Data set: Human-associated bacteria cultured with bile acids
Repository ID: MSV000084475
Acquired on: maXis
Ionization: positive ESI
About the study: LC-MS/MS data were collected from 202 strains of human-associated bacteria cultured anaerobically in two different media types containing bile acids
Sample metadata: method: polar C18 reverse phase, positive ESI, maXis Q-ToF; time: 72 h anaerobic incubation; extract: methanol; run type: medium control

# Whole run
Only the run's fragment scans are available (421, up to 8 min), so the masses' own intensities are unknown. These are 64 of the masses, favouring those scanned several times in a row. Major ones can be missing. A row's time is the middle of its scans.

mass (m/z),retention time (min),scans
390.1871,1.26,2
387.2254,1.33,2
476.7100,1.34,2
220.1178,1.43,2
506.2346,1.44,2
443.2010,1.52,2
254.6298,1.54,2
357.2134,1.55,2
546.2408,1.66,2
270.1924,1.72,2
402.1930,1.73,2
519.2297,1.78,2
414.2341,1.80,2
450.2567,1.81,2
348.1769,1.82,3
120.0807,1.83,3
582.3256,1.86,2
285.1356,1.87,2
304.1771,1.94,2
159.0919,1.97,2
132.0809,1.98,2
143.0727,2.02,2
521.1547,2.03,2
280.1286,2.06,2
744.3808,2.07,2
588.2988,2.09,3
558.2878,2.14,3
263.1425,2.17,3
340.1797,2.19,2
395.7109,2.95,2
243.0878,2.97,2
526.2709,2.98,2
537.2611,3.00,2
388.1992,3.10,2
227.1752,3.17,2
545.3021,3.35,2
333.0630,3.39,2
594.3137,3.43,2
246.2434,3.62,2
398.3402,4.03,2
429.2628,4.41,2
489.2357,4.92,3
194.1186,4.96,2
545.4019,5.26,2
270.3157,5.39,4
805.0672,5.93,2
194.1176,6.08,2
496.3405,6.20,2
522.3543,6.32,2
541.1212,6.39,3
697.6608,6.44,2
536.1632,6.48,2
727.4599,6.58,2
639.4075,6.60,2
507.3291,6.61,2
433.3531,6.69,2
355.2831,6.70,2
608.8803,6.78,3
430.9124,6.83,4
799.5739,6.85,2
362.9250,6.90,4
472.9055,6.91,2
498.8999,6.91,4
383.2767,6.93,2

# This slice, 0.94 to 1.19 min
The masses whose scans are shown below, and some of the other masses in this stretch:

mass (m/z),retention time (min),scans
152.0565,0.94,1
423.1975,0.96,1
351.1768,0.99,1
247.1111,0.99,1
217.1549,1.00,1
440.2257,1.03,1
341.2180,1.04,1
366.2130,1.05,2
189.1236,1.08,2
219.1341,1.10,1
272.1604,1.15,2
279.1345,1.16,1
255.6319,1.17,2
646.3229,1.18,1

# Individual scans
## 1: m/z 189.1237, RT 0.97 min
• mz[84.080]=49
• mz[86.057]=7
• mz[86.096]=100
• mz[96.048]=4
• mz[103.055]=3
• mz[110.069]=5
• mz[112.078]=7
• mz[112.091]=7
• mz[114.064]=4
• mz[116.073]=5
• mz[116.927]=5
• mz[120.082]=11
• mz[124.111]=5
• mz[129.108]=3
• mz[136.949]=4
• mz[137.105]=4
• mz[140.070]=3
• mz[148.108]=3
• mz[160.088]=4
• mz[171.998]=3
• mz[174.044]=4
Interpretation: Likely formula C8H16N2O3 ([M+H]+, ion C8H17N2O3+).
Peaks:
- m/z 84.080 C5H10N+ (loss of C3H7NO3)
- m/z 86.096 C5H12N+ (loss of C3H5NO3)

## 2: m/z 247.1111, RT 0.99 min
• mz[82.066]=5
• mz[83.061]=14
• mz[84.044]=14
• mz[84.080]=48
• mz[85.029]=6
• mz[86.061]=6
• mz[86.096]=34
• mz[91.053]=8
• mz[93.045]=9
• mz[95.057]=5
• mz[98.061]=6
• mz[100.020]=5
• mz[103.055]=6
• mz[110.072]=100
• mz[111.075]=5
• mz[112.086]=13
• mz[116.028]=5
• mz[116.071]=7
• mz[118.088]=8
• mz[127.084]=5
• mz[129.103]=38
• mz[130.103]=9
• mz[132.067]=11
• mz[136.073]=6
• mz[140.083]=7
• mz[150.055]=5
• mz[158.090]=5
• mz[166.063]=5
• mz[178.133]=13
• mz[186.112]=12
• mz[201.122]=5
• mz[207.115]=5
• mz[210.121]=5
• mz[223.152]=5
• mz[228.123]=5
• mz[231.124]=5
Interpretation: Tentative formulas, best first: C10H19N2O3S+ 0.56. Top candidate: [M+H]+ of C10H18N2O3S. If C10H19N2O3S+: assigned product ions: 201.122 C9H17N2O3+, 186.112 C9H16NO3+, 150.055 C8H8NO2+, 129.103 C6H13N2O+, 116.071 C5H10NO2+, 103.055 C8H7+, 98.061 C5H8NO+, 93.045 C5H5N2+, 86.096 C5H12N+, 86.061 C4H8NO+, 85.029 C4H5O2+, 84.080 C5H10N+, 84.044 C4H6NO+, 83.061 C4H7N2+. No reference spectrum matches.

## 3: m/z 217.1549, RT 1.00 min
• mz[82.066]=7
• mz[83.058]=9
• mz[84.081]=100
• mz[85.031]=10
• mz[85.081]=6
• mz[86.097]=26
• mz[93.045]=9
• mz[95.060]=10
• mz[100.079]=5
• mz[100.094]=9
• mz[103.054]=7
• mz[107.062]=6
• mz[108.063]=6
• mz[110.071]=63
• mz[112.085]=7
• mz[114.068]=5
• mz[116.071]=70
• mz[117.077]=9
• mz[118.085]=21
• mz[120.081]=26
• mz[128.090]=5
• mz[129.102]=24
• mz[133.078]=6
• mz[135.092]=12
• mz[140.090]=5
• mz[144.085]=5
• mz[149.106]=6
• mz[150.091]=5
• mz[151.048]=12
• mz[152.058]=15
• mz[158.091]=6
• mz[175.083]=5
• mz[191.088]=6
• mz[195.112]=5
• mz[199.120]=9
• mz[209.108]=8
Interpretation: Likely formula C10H20N2O3 ([M+H]+, ion C10H21N2O3+).
Ranked candidates for C10H20N2O3 [M+H]+:
- Lys-C4:0, CCCC(=O)NC(CCCCN)C(=O)O: 14%
- Ornithine-C5:0, CCCCC(=O)NC(CCCN)C(=O)O: 4%
- not listed: 82%
Peaks:
- m/z 84.081 C5H10N+ (loss of C5H11NO3)
- m/z 86.097 C5H12N+ (loss of C5H9NO3)
- m/z 93.045 C5H5N2+
- m/z 95.060 C5H7N2+
- m/z 103.054 C8H7+
- m/z 116.071 C5H10NO2+ (loss of C5H11NO)
- m/z 120.081 C8H10N+
- m/z 129.102 C6H13N2O+ (loss of C4H8O2)
- m/z 135.092 C8H11N2+
- m/z 150.091 C9H12NO+

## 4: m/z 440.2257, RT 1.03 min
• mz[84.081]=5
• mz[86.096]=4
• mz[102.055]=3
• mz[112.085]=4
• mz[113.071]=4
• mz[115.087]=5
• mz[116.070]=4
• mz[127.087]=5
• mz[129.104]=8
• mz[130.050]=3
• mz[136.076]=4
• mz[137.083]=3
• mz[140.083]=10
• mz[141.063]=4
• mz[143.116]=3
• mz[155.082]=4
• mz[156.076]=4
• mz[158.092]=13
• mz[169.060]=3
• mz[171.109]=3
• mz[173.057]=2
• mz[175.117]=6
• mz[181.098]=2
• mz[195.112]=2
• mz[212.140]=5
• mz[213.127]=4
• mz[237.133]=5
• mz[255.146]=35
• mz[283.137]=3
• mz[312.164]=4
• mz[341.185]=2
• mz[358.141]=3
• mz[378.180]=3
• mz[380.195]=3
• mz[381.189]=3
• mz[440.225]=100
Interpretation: Likely formula C18H29N7O6 ([M+H]+, ion C18H30N7O6+).
Ranked candidates for C18H29N7O6 [M+H]+:
- N=C(N)NCCCC(NC(=O)C1CCCN1C(=O)CNC(=O)C1CCC(=O)N1)C(=O)O (in silico): 16%
- not listed: 84%
Peaks:
- m/z 84.081 C5H10N+
- m/z 86.096 C5H12N+
- m/z 102.055 C4H8NO2+
- m/z 113.071 C5H9N2O+
- m/z 115.087 C5H11N2O+
- m/z 116.070 C5H10NO2+
- m/z 127.087 C6H11N2O+
- m/z 130.050 C5H8NO3+
- m/z 136.076 C8H10NO+
- m/z 137.083 C6H9N4+
- m/z 155.082 C7H11N2O2+
- m/z 156.076 C6H10N3O2+
- m/z 158.092 C6H12N3O2+
- m/z 169.060 C7H9N2O3+
- m/z 173.057 C7H5N6+
- m/z 181.098 C9H13N2O2+
- m/z 195.112 C10H15N2O2+
- m/z 212.140 C10H18N3O2+
- m/z 237.133 C10H21O6+
- m/z 255.146 C11H19N4O3+ (loss of C7H11N3O3)
- m/z 283.137 C7H19N6O6+ (loss of C11H11N)
- m/z 312.164 C8H22N7O6+ (loss of C10H8)
- m/z 380.195 C17H26N5O5+ (loss of CH4N2O)
- m/z 381.189 C16H25N6O5+ (loss of C2H5NO)
- m/z 440.225 precursor

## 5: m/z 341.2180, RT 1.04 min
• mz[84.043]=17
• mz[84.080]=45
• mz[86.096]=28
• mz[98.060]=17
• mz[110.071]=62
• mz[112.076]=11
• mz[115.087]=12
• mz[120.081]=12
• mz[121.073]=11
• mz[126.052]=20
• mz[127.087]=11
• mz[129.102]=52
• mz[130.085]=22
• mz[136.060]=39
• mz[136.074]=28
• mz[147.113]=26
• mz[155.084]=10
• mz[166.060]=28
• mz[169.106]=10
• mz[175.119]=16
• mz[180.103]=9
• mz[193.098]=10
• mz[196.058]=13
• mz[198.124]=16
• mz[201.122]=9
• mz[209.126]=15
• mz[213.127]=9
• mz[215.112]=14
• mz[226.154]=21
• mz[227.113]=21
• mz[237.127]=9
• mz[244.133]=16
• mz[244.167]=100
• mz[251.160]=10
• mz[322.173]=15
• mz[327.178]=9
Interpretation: Likely formula C16H28N4O4 ([M+H]+, ion C16H29N4O4+).
Ranked candidates for C16H28N4O4 [M+H]+:
- prolylprolyllysine, NCCCCC(NC(=O)C1CCCN1C(=O)C1CCCN1)C(=O)O: 21%
- not listed: 79%
Peaks:
- m/z 84.080 C5H10N+
- m/z 86.096 C5H12N+
- m/z 98.060 C5H8NO+
- m/z 110.071 C5H8N3+
- m/z 115.087 C5H11N2O+
- m/z 120.081 C8H10N+
- m/z 127.087 C6H11N2O+
- m/z 129.102 C6H13N2O+
- m/z 136.060 C4H10NO4+
- m/z 147.113 C6H15N2O2+ (loss of C10H14N2O2)
- m/z 175.119 C6H15N4O2+ (loss of C10H14O2)
- m/z 193.098 C10H13N2O2+ (loss of C6H16N2O2)
- m/z 196.058 C7H8N4O3+•
- m/z 198.124 C9H16N3O2+ (loss of C7H13NO2)
- m/z 226.154 C11H20N3O2+ (loss of C5H9NO2)
- m/z 227.113 C9H15N4O3+ (loss of C7H14O)
- m/z 244.133 C15H18NO2+

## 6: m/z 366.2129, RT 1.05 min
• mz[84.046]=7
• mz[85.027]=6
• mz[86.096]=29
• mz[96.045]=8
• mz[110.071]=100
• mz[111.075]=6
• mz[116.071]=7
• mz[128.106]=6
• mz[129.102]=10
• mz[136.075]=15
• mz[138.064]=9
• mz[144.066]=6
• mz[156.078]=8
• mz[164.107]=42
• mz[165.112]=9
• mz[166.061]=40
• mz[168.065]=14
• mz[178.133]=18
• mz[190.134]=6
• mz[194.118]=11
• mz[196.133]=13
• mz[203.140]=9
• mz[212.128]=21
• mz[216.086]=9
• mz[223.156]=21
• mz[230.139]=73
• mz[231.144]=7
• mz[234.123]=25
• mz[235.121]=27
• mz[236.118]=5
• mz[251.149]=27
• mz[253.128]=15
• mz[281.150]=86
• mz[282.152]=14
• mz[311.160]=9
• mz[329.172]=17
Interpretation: Tentatively CCC(C)C(N)C(=O)NC(Cc1cnc[nH]1)C(=O)N1CCCC1C(=O)O or a related isomer (C17H27N5O4, [M+H]+).
Peaks:
- m/z 86.096 C5H12N+
- m/z 96.045 C5H6NO+
- m/z 110.071 C5H8N3+
- m/z 116.071 C5H10NO2+
- m/z 128.106 C7H14NO+
- m/z 129.102 C6H13N2O+
- m/z 144.066 C6H10NO3+
- m/z 164.107 C10H14NO+
- m/z 166.061 C7H8N3O2+
- m/z 168.065 C8H10NO3+ (loss of C9H18N4O)
- m/z 190.134 C11H16N3+ (loss of C6H12N2O4)
- m/z 194.118 C11H16NO2+ (loss of C6H12N4O2)
- m/z 196.133 C11H18NO2+ (loss of C6H10N4O2)
- m/z 203.140 C9H19N2O3+ (loss of C8H9N3O)
- m/z 212.128 C11H18NO3+ (loss of C6H10N4O)
- m/z 223.156 C11H19N4O+ (loss of C6H9NO3)
- m/z 234.123 C12H16N3O2+ (loss of C5H12N2O2)
- m/z 235.121 C13H17NO3+•
- m/z 236.118 C15H14N3+
- m/z 251.149 C12H19N4O2+ (loss of C5H9NO2)
- m/z 253.128 C11H17N4O3+ (loss of C6H11NO)
- m/z 281.150 C14H21N2O4+ (loss of C3H7N3)

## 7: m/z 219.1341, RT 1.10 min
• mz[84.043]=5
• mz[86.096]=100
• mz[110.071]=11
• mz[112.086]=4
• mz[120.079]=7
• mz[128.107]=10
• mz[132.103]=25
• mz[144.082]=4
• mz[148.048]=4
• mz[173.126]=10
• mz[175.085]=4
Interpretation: Likely formula C9H18N2O4 ([M+H]+, ion C9H19N2O4+). This scan alone may not settle the call.
Ranked candidates for C9H18N2O4 [M+H]+:
- Serylleucine, CC(C)CC(NC(=O)C(N)CO)C(=O)O: 18%
- CC(C)CC(NC(=O)C(O)CN)C(=O)O: 5%
- Ser-Ile, CCC(C)C(NC(=O)C(N)CO)C(=O)O: 4%
- not listed: 73%
Peaks:
- m/z 86.096 C5H12N+ (loss of C4H7NO4)
- m/z 128.107 C7H14NO+ (loss of C2H5NO3)

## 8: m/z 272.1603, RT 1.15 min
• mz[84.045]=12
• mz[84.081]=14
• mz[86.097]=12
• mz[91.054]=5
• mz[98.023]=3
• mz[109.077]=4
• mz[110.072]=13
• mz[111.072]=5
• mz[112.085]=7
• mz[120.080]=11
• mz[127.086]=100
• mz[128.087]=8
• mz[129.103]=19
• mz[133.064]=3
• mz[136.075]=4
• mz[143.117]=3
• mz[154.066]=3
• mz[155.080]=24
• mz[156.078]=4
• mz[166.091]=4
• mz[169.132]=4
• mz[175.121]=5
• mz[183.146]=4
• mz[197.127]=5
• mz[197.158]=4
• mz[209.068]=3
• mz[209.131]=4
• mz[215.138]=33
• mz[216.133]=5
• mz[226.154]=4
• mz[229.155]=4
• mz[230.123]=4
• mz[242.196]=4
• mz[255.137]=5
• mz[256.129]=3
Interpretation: Tentatively Gly-Pro-Val, CC(C)C(NC(=O)C1CCCN1C(=O)CN)C(=O)O or a related isomer (C12H21N3O4, [M+H]+).
Peaks:
- m/z 84.045 C4H6NO+ (loss of C8H16N2O3)
- m/z 84.081 C5H10N+ (loss of C7H12N2O4)
- m/z 86.097 C5H12N+ (loss of C7H10N2O4)
- m/z 91.054 C7H7+ (loss of C5H15N3O4)
- m/z 110.072 C5H8N3+ (loss of C7H14O4)
- m/z 120.080 C8H10N+ (loss of C4H12N2O4)
- m/z 127.086 C6H11N2O+ (loss of C6H11NO3)
- m/z 136.075 C8H10NO+ (loss of C4H12N2O3)
- m/z 156.078 C6H10N3O2+ (loss of C6H12O2)
- m/z 215.138 C10H19N2O3+ (loss of C2H3NO)

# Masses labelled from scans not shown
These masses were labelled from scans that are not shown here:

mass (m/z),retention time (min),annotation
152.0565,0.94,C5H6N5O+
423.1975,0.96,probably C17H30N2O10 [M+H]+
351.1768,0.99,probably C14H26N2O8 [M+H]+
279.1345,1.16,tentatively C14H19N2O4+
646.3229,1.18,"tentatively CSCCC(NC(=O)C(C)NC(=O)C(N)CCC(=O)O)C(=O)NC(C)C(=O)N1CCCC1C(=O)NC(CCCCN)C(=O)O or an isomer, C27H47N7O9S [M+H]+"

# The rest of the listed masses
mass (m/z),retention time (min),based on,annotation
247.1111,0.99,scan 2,unassigned
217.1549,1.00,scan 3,probably C10H20N2O3 [M+H]+
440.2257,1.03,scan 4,probably C18H29N7O6 [M+H]+
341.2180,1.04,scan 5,probably C16H28N4O4 [M+H]+
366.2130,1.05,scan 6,"tentatively CCC(C)C(N)C(=O)NC(Cc1cnc[nH]1)C(=O)N1CCCC1C(=O)O or an isomer, C17H27N5O4 [M+H]+"
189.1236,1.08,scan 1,probably C8H16N2O3 [M+H]+
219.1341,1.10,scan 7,probably C9H18N2O4 [M+H]+
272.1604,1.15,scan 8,"tentatively Gly-Pro-Val or an isomer, C12H21N3O4 [M+H]+"
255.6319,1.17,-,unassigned